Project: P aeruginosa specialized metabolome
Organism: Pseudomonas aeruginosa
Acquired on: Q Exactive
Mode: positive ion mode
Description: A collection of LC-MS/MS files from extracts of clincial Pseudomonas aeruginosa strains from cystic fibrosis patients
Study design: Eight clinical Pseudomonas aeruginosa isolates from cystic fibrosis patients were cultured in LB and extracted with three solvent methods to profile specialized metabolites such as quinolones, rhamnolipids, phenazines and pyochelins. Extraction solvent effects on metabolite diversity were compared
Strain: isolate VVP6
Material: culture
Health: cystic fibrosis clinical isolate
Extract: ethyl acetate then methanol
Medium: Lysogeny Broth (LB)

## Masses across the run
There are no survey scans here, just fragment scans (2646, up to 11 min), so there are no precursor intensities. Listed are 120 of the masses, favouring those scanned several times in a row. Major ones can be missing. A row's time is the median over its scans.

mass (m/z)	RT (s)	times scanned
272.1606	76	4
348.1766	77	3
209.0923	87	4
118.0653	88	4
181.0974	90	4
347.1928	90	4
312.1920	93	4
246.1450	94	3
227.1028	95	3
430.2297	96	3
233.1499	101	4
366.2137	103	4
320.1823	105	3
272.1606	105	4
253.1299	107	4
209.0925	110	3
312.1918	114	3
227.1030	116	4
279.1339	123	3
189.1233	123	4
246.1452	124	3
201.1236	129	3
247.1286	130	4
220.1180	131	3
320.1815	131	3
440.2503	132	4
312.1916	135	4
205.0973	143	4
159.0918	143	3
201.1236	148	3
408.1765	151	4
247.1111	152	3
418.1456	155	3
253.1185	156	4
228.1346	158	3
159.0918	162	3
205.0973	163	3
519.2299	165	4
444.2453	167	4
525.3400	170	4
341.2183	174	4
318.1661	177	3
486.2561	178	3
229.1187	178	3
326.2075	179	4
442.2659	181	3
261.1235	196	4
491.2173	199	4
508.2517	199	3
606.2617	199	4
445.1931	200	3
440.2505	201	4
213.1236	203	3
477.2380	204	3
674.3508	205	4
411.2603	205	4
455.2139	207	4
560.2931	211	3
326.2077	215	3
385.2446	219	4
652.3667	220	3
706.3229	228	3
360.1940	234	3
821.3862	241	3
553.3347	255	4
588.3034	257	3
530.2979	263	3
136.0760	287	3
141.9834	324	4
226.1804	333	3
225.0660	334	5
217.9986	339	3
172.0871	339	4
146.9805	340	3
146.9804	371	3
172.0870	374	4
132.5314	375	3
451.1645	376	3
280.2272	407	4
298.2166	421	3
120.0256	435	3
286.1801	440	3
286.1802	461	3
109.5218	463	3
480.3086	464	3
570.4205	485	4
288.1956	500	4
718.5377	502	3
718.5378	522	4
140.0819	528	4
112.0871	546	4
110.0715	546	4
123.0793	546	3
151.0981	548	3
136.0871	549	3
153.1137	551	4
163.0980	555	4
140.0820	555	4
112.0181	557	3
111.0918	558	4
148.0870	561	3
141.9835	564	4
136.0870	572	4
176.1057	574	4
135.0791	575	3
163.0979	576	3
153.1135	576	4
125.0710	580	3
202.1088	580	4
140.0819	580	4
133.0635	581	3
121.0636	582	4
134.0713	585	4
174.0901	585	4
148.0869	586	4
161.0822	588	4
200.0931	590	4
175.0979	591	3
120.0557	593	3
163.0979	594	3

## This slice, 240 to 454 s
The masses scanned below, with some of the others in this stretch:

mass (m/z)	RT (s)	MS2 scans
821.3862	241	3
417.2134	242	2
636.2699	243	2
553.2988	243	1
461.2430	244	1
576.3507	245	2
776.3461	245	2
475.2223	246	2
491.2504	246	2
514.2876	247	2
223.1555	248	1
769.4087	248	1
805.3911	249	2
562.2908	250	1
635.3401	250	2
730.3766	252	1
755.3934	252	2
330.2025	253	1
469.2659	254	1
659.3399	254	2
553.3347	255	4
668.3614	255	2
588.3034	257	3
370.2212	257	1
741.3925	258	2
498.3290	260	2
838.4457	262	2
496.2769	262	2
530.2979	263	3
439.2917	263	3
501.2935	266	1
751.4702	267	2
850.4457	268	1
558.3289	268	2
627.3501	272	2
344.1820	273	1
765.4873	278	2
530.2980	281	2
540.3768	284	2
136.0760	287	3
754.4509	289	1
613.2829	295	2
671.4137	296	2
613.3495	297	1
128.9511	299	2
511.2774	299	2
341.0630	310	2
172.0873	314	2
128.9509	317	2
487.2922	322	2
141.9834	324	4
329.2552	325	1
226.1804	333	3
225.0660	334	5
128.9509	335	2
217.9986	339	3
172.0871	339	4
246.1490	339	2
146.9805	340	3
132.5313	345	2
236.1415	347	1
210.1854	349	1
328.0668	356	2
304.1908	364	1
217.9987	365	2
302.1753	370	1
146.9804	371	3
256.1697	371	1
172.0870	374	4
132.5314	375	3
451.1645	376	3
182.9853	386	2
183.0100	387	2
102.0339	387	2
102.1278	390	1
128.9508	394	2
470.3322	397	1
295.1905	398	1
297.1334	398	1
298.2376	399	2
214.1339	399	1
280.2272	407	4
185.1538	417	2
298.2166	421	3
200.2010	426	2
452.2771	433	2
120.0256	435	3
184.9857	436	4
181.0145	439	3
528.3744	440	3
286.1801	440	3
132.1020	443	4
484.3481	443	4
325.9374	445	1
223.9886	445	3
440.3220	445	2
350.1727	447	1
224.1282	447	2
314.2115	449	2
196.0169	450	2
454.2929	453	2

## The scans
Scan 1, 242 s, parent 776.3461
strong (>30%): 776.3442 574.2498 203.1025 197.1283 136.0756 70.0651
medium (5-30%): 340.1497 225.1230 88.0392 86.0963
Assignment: C35H50N7O13+; most likely C35H49N7O13 as [M+H]+. No structure assigned. Confidence 0.90. Class: Polypeptides.
Ranked candidates for C35H49N7O13 [M+H]+:
  CC(C)CC(NC(=O)C1CCC(=O)N1)C(=O)NC(CC(=O)O)C(=O)NC(C)C(=O)NC(Cc1ccc(O)cc1)C(=O)N1CCCC1C(=O)NC(CO)C(=O)O (in silico) 13%
  CCC(C)C(NC(=O)C1CCC(=O)N1)C(=O)NC(CC(=O)O)C(=O)NC(C)C(=O)NC(Cc1ccc(O)cc1)C(=O)N1CCCC1C(=O)NC(CO)C(=O)O (in silico) 5%
  not listed 82%
Peaks:
  776.3442 C35H50N7O13+ precursor
  340.1497 C15H22N3O6+
  225.1230 C11H17N2O3+
  203.1025 C8H15N2O4+
  197.1283 C10H17N2O2+
  136.0756 C8H10NO+
  88.0392 C3H6NO2+
  86.0963 C5H12N+
  70.0651 C4H8N+

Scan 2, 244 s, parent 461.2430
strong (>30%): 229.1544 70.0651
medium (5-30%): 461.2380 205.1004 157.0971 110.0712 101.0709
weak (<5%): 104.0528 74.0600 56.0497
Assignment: The ion is C20H37N4O6S+. Confidence 1.00. Class: Carboxylic acids and derivatives.
Peaks:
  461.2380 C20H37N4O6S+ precursor
  229.1544 C11H21N2O3+
  157.0971 C7H13N2O2+
  110.0712 C5H8N3+
  101.0709 C4H9N2O+
  74.0600 C3H8NO+
  70.0651 C4H8N+
  56.0497 C3H6N+

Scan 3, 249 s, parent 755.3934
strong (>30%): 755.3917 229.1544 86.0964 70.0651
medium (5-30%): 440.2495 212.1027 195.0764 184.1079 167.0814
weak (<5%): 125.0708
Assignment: C33H55N8O12+; most likely C33H54N8O12 as [M+H]+. No structure assigned. Confidence 0.98. Class: Peptidomimetics.
Ranked candidates for C33H54N8O12 [M+H]+:
  CCC(C)C(NC(=O)C1CCCN1C(=O)C(CC(N)=O)NC(=O)C1CCCN1C(=O)C(NC(=O)C(CC(=O)O)NC(=O)C(N)CO)C(C)CC)C(=O)O (in silico) 10%
  not listed 90%
Peaks:
  755.3917 C33H55N8O12+ precursor
  229.1544 C11H21N2O3+
  212.1027 C9H14N3O3+
  195.0764 C9H11N2O3+
  184.1079 C8H14N3O2+
  167.0814 C8H11N2O2+
  125.0708 C6H9N2O+
  86.0964 C5H12N+
  70.0651 C4H8N+

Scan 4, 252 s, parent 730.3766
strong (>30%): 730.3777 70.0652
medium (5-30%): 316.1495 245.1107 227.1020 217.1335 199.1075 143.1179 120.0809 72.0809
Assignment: C35H52N7O10+; most likely C35H51N7O10 as [M+H]+. No structure assigned. Confidence 0.91. Class: Carboxylic acids and derivatives.
Ranked candidates for C35H51N7O10 [M+H]+:
  CC(C)CC(NC(=O)CN)C(=O)NC(C)C(=O)N1CCCC1C(=O)NC(Cc1ccccc1)C(=O)N1CCCC1C(=O)NC(CCC(=O)O)C(=O)O (in silico) 15%
  not listed 85%
Peaks:
  730.3777 C35H52N7O10+ precursor
  316.1495 C13H22N3O6+
  227.1020 C10H15N2O4+
  217.1335 C13H17N2O+
  199.1075 C9H15N2O3+
  143.1179 C7H15N2O+
  120.0809 C8H10N+
  72.0809 C4H10N+
  70.0652 C4H8N+

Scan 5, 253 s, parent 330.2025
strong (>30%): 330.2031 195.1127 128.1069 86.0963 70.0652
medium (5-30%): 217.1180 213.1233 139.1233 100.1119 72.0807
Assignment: C15H28N3O5+; most likely C15H27N3O5 as [M+H]+. No structure assigned. Confidence 0.85. Class: Carboxylic acids and derivatives.
Peaks:
  330.2031 C15H28N3O5+ precursor
  217.1180 C9H17N2O4+
  213.1233 C10H17N2O3+
  195.1127 C10H15N2O2+
  139.1233 C8H15N2+
  128.1069 C7H14NO+
  100.1119 C6H14N+
  86.0963 C5H12N+
  72.0807 C4H10N+
  70.0652 C4H8N+

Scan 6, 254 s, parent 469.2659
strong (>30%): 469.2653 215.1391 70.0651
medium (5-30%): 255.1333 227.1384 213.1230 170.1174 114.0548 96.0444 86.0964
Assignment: The ion is C22H37N4O7+. Confidence 0.94.
Peaks:
  469.2653 C22H37N4O7+ precursor
  255.1333 C12H19N2O4+
  227.1384 C11H19N2O3+
  215.1391 C10H19N2O3+
  213.1230 C10H17N2O3+
  170.1174 C9H16NO2+
  114.0548 C5H8NO2+
  96.0444 C5H6NO+
  86.0964 C5H12N+
  70.0651 C4H8N+

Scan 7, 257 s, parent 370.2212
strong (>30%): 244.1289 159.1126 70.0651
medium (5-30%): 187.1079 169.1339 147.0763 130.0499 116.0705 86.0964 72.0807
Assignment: Fragments with one fitting formula: 169.1339 C9H17N2O+, 159.1126 C7H15N2O2+, 147.0763 C5H11N2O3+, 130.0499 C5H8NO3+, 116.0705 C5H10NO2+, 86.0964 C5H12N+, 72.0807 C4H10N+, 70.0651 C4H8N+. Possible markers: 86.0964 (leucine or isoleucine immonium), 70.0651 (proline immonium).

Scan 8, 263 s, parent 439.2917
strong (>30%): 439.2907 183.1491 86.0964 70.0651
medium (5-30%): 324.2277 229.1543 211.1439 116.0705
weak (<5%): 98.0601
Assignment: C22H39N4O5+; most likely C22H38N4O5 as [M+H]+. No structure assigned. Confidence 0.98. Class: Polypeptides.
Ranked candidates for C22H38N4O5 [M+H]+:
  CC(C)CC(N)C(=O)N1CCCC1C(=O)N1CCCC1C(=O)NC(CC(C)C)C(=O)O 4%
  CCC(C)C(NC(=O)C1CCCN1C(=O)C1CCCN1C(=O)C(N)CC(C)C)C(=O)O (in silico) 4%
  CCC(C)C(N)C(=O)N1CCCC1C(=O)N1CCCC1C(=O)NC(C(=O)O)C(C)CC (in silico) 3%
  CCC(C)C(N)C(=O)N1CCCC1C(=O)N1CCCC1C(=O)NC(CC(C)C)C(=O)O (in silico) 3%
  not listed 86%
Peaks:
  439.2907 C22H39N4O5+ precursor
  324.2277 C17H30N3O3+
  229.1543 C11H21N2O3+
  211.1439 C11H19N2O2+
  183.1491 C10H19N2O+
  116.0705 C5H10NO2+
  98.0601 C5H8NO+
  86.0964 C5H12N+
  70.0651 C4H8N+

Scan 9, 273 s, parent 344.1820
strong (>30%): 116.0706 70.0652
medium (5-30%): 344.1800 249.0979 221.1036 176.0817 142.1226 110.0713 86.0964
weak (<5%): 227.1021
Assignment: Tentatively Pro-Glu-Val, CC(C)C(NC(=O)C(CCC(=O)O)NC(=O)C1CCCN1)C(=O)O or a related isomer (C15H25N3O6, [M+H]+). Confidence 0.50.
Ranked candidates for C15H25N3O6 [M+H]+:
  Pro-Glu-Val, CC(C)C(NC(=O)C(CCC(=O)O)NC(=O)C1CCCN1)C(=O)O 41%
  not listed 59%
Peaks:
  344.1800 C15H26N3O6+ precursor
  227.1021 C10H15N2O4+
  221.1036 C12H15NO3+•
  176.0817 C9H10N3O+
  142.1226 C8H16NO+
  116.0706 C5H10NO2+
  110.0713 C5H8N3+
  86.0964 C5H12N+
  70.0652 C4H8N+

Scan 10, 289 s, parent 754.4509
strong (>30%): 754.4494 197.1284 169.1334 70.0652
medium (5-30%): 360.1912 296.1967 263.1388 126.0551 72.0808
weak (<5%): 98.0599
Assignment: The ion is C39H60N7O8+. Confidence 0.94. Class: Polypeptides. This scan alone may not settle the call.
Peaks:
  754.4494 C39H60N7O8+ precursor
  360.1912 C19H26N3O4+
  296.1967 C15H26N3O3+
  263.1388 C14H19N2O3+
  197.1284 C10H17N2O2+
  169.1334 C9H17N2O+
  126.0551 C6H8NO2+
  98.0599 C5H8NO+
  72.0808 C4H10N+
  70.0652 C4H8N+

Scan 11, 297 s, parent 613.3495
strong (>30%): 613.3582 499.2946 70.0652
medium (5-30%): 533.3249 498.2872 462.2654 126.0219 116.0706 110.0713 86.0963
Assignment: Fragments with one fitting formula: 116.0706 C5H10NO2+, 110.0713 C5H8N3+, 86.0963 C5H12N+, 70.0652 C4H8N+. Possible markers: 110.0713 (histidine immonium), 86.0963 (leucine or isoleucine immonium), 70.0652 (proline immonium).

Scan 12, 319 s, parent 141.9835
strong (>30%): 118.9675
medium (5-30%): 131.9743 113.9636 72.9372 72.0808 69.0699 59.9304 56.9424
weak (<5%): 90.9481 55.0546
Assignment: Likely inorganic or metal-containing ion. Confidence 0.80.

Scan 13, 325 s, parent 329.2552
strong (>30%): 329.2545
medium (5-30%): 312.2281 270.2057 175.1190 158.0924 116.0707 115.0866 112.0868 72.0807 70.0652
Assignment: C16H33N4O3+; most likely C16H32N4O3 as [M+H]+. No structure assigned. Confidence 0.97. Class: Carboxylic acids and derivatives.
Peaks:
  329.2545 C16H33N4O3+ precursor
  312.2281 C16H30N3O3+ (NH3 lost)
  270.2057 C15H28NO3+ (CH5N3 lost)
  175.1190 C6H15N4O2+
  158.0924 C6H12N3O2+
  116.0707 C5H10NO2+
  115.0866 C5H11N2O+
  112.0868 C5H10N3+
  72.0807 C4H10N+
  70.0652 C4H8N+

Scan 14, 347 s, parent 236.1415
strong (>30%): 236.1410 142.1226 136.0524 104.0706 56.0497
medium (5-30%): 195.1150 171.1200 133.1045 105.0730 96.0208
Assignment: Fragments with one fitting formula: 142.1226 C8H16NO+, 104.0706 C4H10NO2+, 56.0497 C3H6N+. Tentative formulas, best first: C11H23ClNO2+, score 0.09.

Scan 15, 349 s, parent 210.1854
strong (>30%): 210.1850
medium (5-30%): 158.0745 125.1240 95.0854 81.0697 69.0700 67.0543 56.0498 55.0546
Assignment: The ion is C13H24NO+. Confidence 1.00.
Peaks:
  210.1850 C13H24NO+ precursor
  95.0854 C7H11+
  81.0697 C6H9+
  69.0700 C5H9+
  67.0543 C5H7+
  56.0498 C3H6N+
  55.0546 C4H7+

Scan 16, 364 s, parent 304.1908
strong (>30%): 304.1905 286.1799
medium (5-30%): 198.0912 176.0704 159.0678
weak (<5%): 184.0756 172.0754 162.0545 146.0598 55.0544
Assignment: Best ion formula, uncertain: C18H26NO3+. Confidence 0.82.
Peaks:
  304.1905 C18H26NO3+ precursor
  286.1799 C18H24NO2+ (H2O lost)
  176.0704 C10H10NO2+
  172.0754 C11H10NO+
  162.0545 C9H8NO2+
  159.0678 C10H9NO+•
  146.0598 C9H8NO+
  55.0544 C4H7+

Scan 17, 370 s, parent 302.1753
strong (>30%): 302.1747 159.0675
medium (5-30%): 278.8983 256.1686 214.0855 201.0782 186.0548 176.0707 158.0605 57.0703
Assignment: C18H24NO3+; most likely C18H23NO3 as [M+H]+. No structure assigned. Confidence 0.96. Class: Quinolines and derivatives.
Peaks:
  302.1747 C18H24NO3+ precursor
  256.1686 C17H22NO+ (CH2O2 lost)
  214.0855 C13H12NO2+ (C5H12O lost)
  201.0782 C12H11NO2+•
  186.0548 C11H8NO2+
  176.0707 C10H10NO2+
  159.0675 C10H9NO+•
  158.0605 C10H8NO+
  57.0703 C4H9+

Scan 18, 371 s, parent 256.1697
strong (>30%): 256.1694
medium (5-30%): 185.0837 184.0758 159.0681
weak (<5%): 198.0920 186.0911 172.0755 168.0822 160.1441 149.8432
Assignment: The ion is best explained as C17H22NO+.
Peaks:
  256.1694 C17H22NO+ precursor
  198.0920 C13H12NO+ (C4H10 lost)
  186.0911 C12H12NO+ (C5H10 lost)
  185.0837 C12H11NO+•
  184.0758 C12H10NO+ (C5H12 lost)
  172.0755 C11H10NO+ (C6H12 lost)
  159.0681 C10H9NO+•

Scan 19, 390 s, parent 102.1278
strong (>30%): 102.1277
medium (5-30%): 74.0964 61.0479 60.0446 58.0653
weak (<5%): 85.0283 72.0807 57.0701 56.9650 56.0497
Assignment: C6H16N+; most likely C6H15N as [M+H]+. No structure assigned.

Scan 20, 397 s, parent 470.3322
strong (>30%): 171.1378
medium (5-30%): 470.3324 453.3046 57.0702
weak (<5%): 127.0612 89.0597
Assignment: C22H48NO9+; most likely C22H44O9 as [M+NH4]+. No structure assigned. Confidence 0.96. Class: Fatty Acyls.
Ranked candidates for C22H44O9 [M+NH4]+:
  CCCCCCCC(=O)OCCOCCOCCOCCOCCOCCOCCO 49%
  CCCCC(CC)C(=O)OCCOCCOCCOCCOCCOCCOCCO 25%
  not listed 26%
Peaks:
  470.3324 C22H48NO9+ precursor
  453.3046 C22H45O9+ (NH3 lost)
  171.1378 C10H19O2+
  89.0597 C4H9O2+
  57.0702 C4H9+

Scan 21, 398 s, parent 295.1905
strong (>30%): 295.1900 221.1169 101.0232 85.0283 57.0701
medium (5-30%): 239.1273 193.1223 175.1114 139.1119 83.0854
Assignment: The ion is C17H27O4+. Confidence 1.00.
Peaks:
  295.1900 C17H27O4+ precursor
  239.1273 C13H19O4+ (C4H8 lost)
  221.1169 C13H17O3+ (C4H10O lost)
  193.1223 C12H17O2+
  175.1114 C12H15O+
  139.1119 C9H15O+
  101.0232 C4H5O3+
  85.0283 C4H5O2+
  83.0854 C6H11+
  57.0701 C4H9+

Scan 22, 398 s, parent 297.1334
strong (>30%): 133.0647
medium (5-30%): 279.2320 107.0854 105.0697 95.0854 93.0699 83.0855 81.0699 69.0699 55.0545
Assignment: The ion is C15H21O6+. Confidence 0.99. Class: Benzene and substituted derivatives.
Peaks:
  133.0647 C9H9O+
  107.0854 C8H11+
  105.0697 C8H9+
  95.0854 C7H11+
  93.0699 C7H9+
  83.0855 C6H11+
  81.0699 C6H9+
  69.0699 C5H9+
  55.0545 C4H7+

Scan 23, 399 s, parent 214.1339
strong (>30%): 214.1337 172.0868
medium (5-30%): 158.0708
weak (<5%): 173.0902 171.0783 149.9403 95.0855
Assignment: The ion is C13H16N3+. Confidence 0.99.
Peaks:
  214.1337 C13H16N3+ precursor
  172.0868 C10H10N3+ (C3H6 lost)
  158.0708 C9H8N3+ (C4H8 lost)

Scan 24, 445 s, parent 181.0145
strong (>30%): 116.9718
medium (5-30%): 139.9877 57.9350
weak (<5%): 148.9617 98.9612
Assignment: Likely inorganic or metal-containing ion. Confidence 0.80.

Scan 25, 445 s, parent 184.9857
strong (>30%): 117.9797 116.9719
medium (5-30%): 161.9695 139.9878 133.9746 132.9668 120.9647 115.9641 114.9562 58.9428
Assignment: Likely inorganic or metal-containing ion. Confidence 0.80.

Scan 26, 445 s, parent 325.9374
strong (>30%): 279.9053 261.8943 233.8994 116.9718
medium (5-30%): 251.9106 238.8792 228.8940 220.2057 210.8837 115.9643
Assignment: Likely inorganic or metal-containing ion. Confidence 0.80.

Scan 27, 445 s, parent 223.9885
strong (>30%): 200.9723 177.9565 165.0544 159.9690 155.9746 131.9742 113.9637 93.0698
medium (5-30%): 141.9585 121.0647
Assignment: Likely inorganic or metal-containing ion. Confidence 0.80.

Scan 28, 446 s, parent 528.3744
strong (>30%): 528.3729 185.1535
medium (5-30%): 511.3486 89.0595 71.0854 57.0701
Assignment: Tentatively CCCCCCCCC(=O)OCCOCCOCCOCCOCCOCCOCCOCCO (C25H50O10, [M+NH4]+). Confidence 0.66. Class: Fatty Acyls.
Ranked candidates for C25H50O10 [M+NH4]+:
  CCCCCCCCC(=O)OCCOCCOCCOCCOCCOCCOCCOCCO 66%
  not listed 34%
Peaks:
  528.3729 C25H54NO10+ precursor
  511.3486 C25H51O10+ (NH3 lost)
  185.1535 C11H21O2+
  89.0595 C4H9O2+
  71.0854 C5H11+
  57.0701 C4H9+

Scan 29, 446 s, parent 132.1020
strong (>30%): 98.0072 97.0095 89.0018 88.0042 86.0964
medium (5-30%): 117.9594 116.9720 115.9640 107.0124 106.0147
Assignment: The ion is C6H14NO2+. May be an in-source fragment. Some main peaks are unassigned, so the spectrum may be mixed.

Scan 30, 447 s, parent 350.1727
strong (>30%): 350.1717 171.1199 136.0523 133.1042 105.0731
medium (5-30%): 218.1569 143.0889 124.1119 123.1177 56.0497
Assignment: Fragments with one fitting formula: 124.1119 C8H14N+, 56.0497 C3H6N+.

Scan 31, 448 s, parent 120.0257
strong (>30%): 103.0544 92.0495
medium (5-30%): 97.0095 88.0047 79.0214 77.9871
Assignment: No annotation.

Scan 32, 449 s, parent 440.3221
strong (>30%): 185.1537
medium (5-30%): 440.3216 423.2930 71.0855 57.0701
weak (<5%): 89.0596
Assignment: Tentatively CCCCCCCCC(=O)OCCOCCOCCOCCOCCOCCO (C21H42O8, [M+NH4]+). Confidence 0.65. Class: Fatty Acyls.
Ranked candidates for C21H42O8 [M+NH4]+:
  CCCCCCCCC(=O)OCCOCCOCCOCCOCCOCCO 65%
  CC(CC(=O)OCCOCCOCCOCCOCCOCCO)CC(C)(C)C 5%
  not listed 30%
Peaks:
  440.3216 C21H46NO8+ precursor
  185.1537 C11H21O2+
  71.0855 C5H11+
  57.0701 C4H9+

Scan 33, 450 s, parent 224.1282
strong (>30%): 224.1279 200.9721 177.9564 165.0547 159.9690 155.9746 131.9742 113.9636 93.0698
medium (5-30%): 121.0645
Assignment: Best ion formula, uncertain: C12H18NO3+. Some main peaks are unassigned, so the spectrum may be mixed.

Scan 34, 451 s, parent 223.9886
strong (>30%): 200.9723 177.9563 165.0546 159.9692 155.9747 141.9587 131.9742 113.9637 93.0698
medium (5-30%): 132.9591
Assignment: Likely inorganic or metal-containing ion. Confidence 0.80.

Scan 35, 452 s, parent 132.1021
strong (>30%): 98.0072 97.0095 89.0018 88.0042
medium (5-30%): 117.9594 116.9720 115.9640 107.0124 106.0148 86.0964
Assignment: The ion is C6H14NO2+. May be an in-source fragment. Some main peaks are unassigned, so the spectrum may be mixed.

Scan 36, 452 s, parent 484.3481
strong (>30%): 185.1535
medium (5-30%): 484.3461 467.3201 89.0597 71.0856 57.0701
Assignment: [M+NH4]+ of C23H46O9, probably CCCCCCCCC(=O)OCCOCCOCCOCCOCCOCCOCCO. Confidence 0.72. Class: Fatty Acyls.
Ranked candidates for C23H46O9 [M+NH4]+:
  CCCCCCCCC(=O)OCCOCCOCCOCCOCCOCCOCCO 72%
  not listed 28%
Peaks:
  484.3461 C23H50NO9+ precursor
  467.3201 C23H47O9+ (NH3 lost)
  185.1535 C11H21O2+
  89.0597 C4H9O2+
  71.0856 C5H11+
  57.0701 C4H9+

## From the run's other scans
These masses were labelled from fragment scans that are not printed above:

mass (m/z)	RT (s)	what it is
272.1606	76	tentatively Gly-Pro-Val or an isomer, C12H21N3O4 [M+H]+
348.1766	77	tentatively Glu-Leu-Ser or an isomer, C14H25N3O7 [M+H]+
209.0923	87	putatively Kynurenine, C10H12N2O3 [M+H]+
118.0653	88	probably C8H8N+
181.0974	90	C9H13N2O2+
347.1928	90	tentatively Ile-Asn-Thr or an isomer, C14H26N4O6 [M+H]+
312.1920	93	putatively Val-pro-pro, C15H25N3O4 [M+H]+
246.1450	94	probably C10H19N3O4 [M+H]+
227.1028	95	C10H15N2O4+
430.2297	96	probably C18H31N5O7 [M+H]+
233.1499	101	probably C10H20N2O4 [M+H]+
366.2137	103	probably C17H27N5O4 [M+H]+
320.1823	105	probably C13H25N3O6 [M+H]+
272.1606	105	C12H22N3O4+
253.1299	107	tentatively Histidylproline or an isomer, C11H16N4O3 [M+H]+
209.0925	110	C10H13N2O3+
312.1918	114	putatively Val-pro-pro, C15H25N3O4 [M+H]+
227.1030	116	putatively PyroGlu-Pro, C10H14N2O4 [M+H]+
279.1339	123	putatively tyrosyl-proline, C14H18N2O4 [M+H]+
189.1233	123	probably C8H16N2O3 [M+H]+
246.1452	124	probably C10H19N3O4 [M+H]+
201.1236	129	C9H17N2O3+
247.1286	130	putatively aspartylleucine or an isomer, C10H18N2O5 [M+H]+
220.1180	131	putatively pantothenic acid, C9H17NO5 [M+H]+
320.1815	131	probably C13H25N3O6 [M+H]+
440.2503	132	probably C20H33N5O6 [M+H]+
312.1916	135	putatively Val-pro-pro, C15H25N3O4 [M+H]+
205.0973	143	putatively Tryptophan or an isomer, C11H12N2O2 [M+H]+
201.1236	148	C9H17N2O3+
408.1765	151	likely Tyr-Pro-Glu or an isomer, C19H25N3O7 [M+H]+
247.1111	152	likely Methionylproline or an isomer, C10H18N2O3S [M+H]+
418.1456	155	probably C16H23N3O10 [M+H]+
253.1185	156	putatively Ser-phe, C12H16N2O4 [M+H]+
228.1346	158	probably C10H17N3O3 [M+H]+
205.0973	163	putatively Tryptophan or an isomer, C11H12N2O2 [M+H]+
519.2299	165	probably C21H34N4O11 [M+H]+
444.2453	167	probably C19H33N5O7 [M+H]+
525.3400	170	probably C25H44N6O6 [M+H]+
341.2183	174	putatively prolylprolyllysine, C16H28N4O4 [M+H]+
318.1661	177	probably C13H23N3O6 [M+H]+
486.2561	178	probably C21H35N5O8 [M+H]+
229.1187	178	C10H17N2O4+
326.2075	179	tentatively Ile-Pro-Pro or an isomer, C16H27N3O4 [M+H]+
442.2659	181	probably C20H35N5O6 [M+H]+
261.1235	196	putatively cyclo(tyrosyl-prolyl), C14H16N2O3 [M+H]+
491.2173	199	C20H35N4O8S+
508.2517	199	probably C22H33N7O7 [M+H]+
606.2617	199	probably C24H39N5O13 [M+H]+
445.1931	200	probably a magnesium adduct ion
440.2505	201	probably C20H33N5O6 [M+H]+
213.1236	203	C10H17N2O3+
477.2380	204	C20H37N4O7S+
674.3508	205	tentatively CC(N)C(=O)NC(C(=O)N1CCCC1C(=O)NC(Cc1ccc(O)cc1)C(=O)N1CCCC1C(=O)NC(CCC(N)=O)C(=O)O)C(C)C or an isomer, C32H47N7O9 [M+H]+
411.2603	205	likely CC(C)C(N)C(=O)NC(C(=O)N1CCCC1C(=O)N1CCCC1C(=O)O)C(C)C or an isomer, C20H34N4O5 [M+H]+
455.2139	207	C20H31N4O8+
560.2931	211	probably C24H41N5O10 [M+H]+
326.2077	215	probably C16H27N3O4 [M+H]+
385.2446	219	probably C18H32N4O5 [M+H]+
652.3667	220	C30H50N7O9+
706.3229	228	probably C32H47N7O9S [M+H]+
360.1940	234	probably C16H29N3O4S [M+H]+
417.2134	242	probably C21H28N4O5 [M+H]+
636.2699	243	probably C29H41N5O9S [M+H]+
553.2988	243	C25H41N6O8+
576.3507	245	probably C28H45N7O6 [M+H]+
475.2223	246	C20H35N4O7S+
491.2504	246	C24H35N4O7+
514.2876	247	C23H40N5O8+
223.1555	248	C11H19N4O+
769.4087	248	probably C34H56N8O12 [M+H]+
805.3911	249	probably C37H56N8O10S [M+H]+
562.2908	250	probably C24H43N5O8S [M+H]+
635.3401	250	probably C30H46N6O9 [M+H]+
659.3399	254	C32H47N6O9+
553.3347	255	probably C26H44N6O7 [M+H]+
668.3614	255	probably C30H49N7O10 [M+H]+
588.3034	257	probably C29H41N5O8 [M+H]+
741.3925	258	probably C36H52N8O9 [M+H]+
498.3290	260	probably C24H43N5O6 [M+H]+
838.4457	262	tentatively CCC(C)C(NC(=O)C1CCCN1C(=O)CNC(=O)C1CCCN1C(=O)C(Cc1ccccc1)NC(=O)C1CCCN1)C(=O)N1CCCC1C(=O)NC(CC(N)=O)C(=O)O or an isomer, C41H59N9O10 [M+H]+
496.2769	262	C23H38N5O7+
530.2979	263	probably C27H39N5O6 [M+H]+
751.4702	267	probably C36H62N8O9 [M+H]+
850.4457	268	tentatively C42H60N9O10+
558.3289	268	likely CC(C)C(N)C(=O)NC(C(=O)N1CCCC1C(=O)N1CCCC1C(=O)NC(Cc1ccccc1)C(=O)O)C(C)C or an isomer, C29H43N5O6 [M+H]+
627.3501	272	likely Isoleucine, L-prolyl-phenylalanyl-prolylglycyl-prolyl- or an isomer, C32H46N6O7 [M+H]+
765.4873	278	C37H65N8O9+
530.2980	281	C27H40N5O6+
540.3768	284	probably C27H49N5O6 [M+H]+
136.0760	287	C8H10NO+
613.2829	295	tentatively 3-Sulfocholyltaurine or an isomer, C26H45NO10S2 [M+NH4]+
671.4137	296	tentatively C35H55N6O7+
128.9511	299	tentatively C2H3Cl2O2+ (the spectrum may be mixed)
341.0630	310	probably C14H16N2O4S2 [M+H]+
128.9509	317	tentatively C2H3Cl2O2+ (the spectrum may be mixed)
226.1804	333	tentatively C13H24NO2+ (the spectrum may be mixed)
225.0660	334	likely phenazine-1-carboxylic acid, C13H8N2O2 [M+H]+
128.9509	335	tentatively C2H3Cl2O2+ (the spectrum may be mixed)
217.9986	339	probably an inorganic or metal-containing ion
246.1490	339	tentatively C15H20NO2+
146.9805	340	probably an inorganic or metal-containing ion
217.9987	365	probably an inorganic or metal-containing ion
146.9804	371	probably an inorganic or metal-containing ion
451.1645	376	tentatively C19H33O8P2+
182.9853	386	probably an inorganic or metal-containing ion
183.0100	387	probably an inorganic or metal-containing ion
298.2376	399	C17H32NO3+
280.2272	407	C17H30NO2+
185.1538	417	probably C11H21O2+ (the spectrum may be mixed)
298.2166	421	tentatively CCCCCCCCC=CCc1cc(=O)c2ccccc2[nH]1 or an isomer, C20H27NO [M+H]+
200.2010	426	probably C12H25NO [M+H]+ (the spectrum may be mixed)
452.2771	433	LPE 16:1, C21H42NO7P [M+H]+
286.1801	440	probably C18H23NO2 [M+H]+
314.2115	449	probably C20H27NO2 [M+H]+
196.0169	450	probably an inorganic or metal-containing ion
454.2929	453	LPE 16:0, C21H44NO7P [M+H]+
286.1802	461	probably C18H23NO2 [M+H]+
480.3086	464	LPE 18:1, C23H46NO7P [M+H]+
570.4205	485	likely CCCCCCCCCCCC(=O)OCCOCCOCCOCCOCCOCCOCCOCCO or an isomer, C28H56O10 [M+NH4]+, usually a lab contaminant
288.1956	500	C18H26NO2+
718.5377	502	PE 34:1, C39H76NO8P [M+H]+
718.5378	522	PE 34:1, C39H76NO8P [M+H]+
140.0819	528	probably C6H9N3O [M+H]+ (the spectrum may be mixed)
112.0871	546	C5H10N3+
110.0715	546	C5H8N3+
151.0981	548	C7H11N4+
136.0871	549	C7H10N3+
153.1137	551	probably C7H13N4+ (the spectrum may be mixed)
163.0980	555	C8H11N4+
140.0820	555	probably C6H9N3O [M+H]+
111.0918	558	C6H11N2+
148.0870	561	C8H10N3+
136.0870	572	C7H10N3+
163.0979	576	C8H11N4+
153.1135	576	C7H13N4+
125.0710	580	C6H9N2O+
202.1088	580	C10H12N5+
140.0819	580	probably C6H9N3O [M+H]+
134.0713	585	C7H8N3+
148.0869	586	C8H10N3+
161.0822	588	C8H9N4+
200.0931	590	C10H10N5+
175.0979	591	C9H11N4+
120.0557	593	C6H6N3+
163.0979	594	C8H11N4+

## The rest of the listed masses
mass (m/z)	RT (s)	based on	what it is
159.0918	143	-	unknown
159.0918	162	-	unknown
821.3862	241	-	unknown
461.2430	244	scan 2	C20H37N4O6S+
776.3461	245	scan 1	probably C35H49N7O13 [M+H]+
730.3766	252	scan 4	probably C35H51N7O10 [M+H]+
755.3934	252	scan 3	probably C33H54N8O12 [M+H]+
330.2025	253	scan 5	probably C15H27N3O5 [M+H]+
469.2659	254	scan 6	C22H37N4O7+
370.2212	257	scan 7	unknown
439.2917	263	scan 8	probably C22H38N4O5 [M+H]+
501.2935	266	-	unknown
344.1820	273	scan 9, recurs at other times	tentatively Pro-Glu-Val or an isomer, C15H25N3O6 [M+H]+ (perhaps background, or a peak's tail)
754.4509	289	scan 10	probably C39H60N7O8+
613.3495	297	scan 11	unknown
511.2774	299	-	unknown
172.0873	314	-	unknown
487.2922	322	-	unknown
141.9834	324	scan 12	probably an inorganic or metal-containing ion
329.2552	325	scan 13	probably C16H32N4O3 [M+H]+
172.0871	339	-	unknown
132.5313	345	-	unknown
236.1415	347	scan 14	unknown
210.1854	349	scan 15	C13H24NO+
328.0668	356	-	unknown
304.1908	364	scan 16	tentatively C18H26NO3+
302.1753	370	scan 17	probably C18H23NO3 [M+H]+
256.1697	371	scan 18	C17H22NO+
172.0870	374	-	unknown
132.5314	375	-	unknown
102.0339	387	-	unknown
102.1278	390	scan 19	probably C6H15N [M+H]+
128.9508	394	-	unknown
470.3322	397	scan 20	probably C22H44O9 [M+NH4]+
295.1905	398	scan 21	C17H27O4+
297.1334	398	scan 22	C15H21O6+
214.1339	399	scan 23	C13H16N3+
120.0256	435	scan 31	unknown
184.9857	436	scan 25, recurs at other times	probably an inorganic or metal-containing ion (perhaps background, or a peak's tail)
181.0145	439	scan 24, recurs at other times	probably an inorganic or metal-containing ion (perhaps background, or a peak's tail)
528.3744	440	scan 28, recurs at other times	tentatively CCCCCCCCC(=O)OCCOCCOCCOCCOCCOCCOCCOCCO, C25H50O10 [M+NH4]+, usually a lab contaminant (perhaps background, or a peak's tail)
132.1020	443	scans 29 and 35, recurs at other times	probably C6H14NO2+ (the spectrum may be mixed) (perhaps background, or a peak's tail)
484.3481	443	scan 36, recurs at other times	likely CCCCCCCCC(=O)OCCOCCOCCOCCOCCOCCOCCO, C23H46O9 [M+NH4]+, usually a lab contaminant (perhaps background, or a peak's tail)
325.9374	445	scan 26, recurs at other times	probably an inorganic or metal-containing ion (perhaps background, or a peak's tail)
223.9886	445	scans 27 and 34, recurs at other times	probably an inorganic or metal-containing ion (perhaps background, or a peak's tail)
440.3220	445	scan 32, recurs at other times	tentatively CCCCCCCCC(=O)OCCOCCOCCOCCOCCOCCO, C21H42O8 [M+NH4]+, usually a lab contaminant (perhaps background, or a peak's tail)
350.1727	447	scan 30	unknown
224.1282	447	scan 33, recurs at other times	tentatively C12H18NO3+ (the spectrum may be mixed) (perhaps background, or a peak's tail)
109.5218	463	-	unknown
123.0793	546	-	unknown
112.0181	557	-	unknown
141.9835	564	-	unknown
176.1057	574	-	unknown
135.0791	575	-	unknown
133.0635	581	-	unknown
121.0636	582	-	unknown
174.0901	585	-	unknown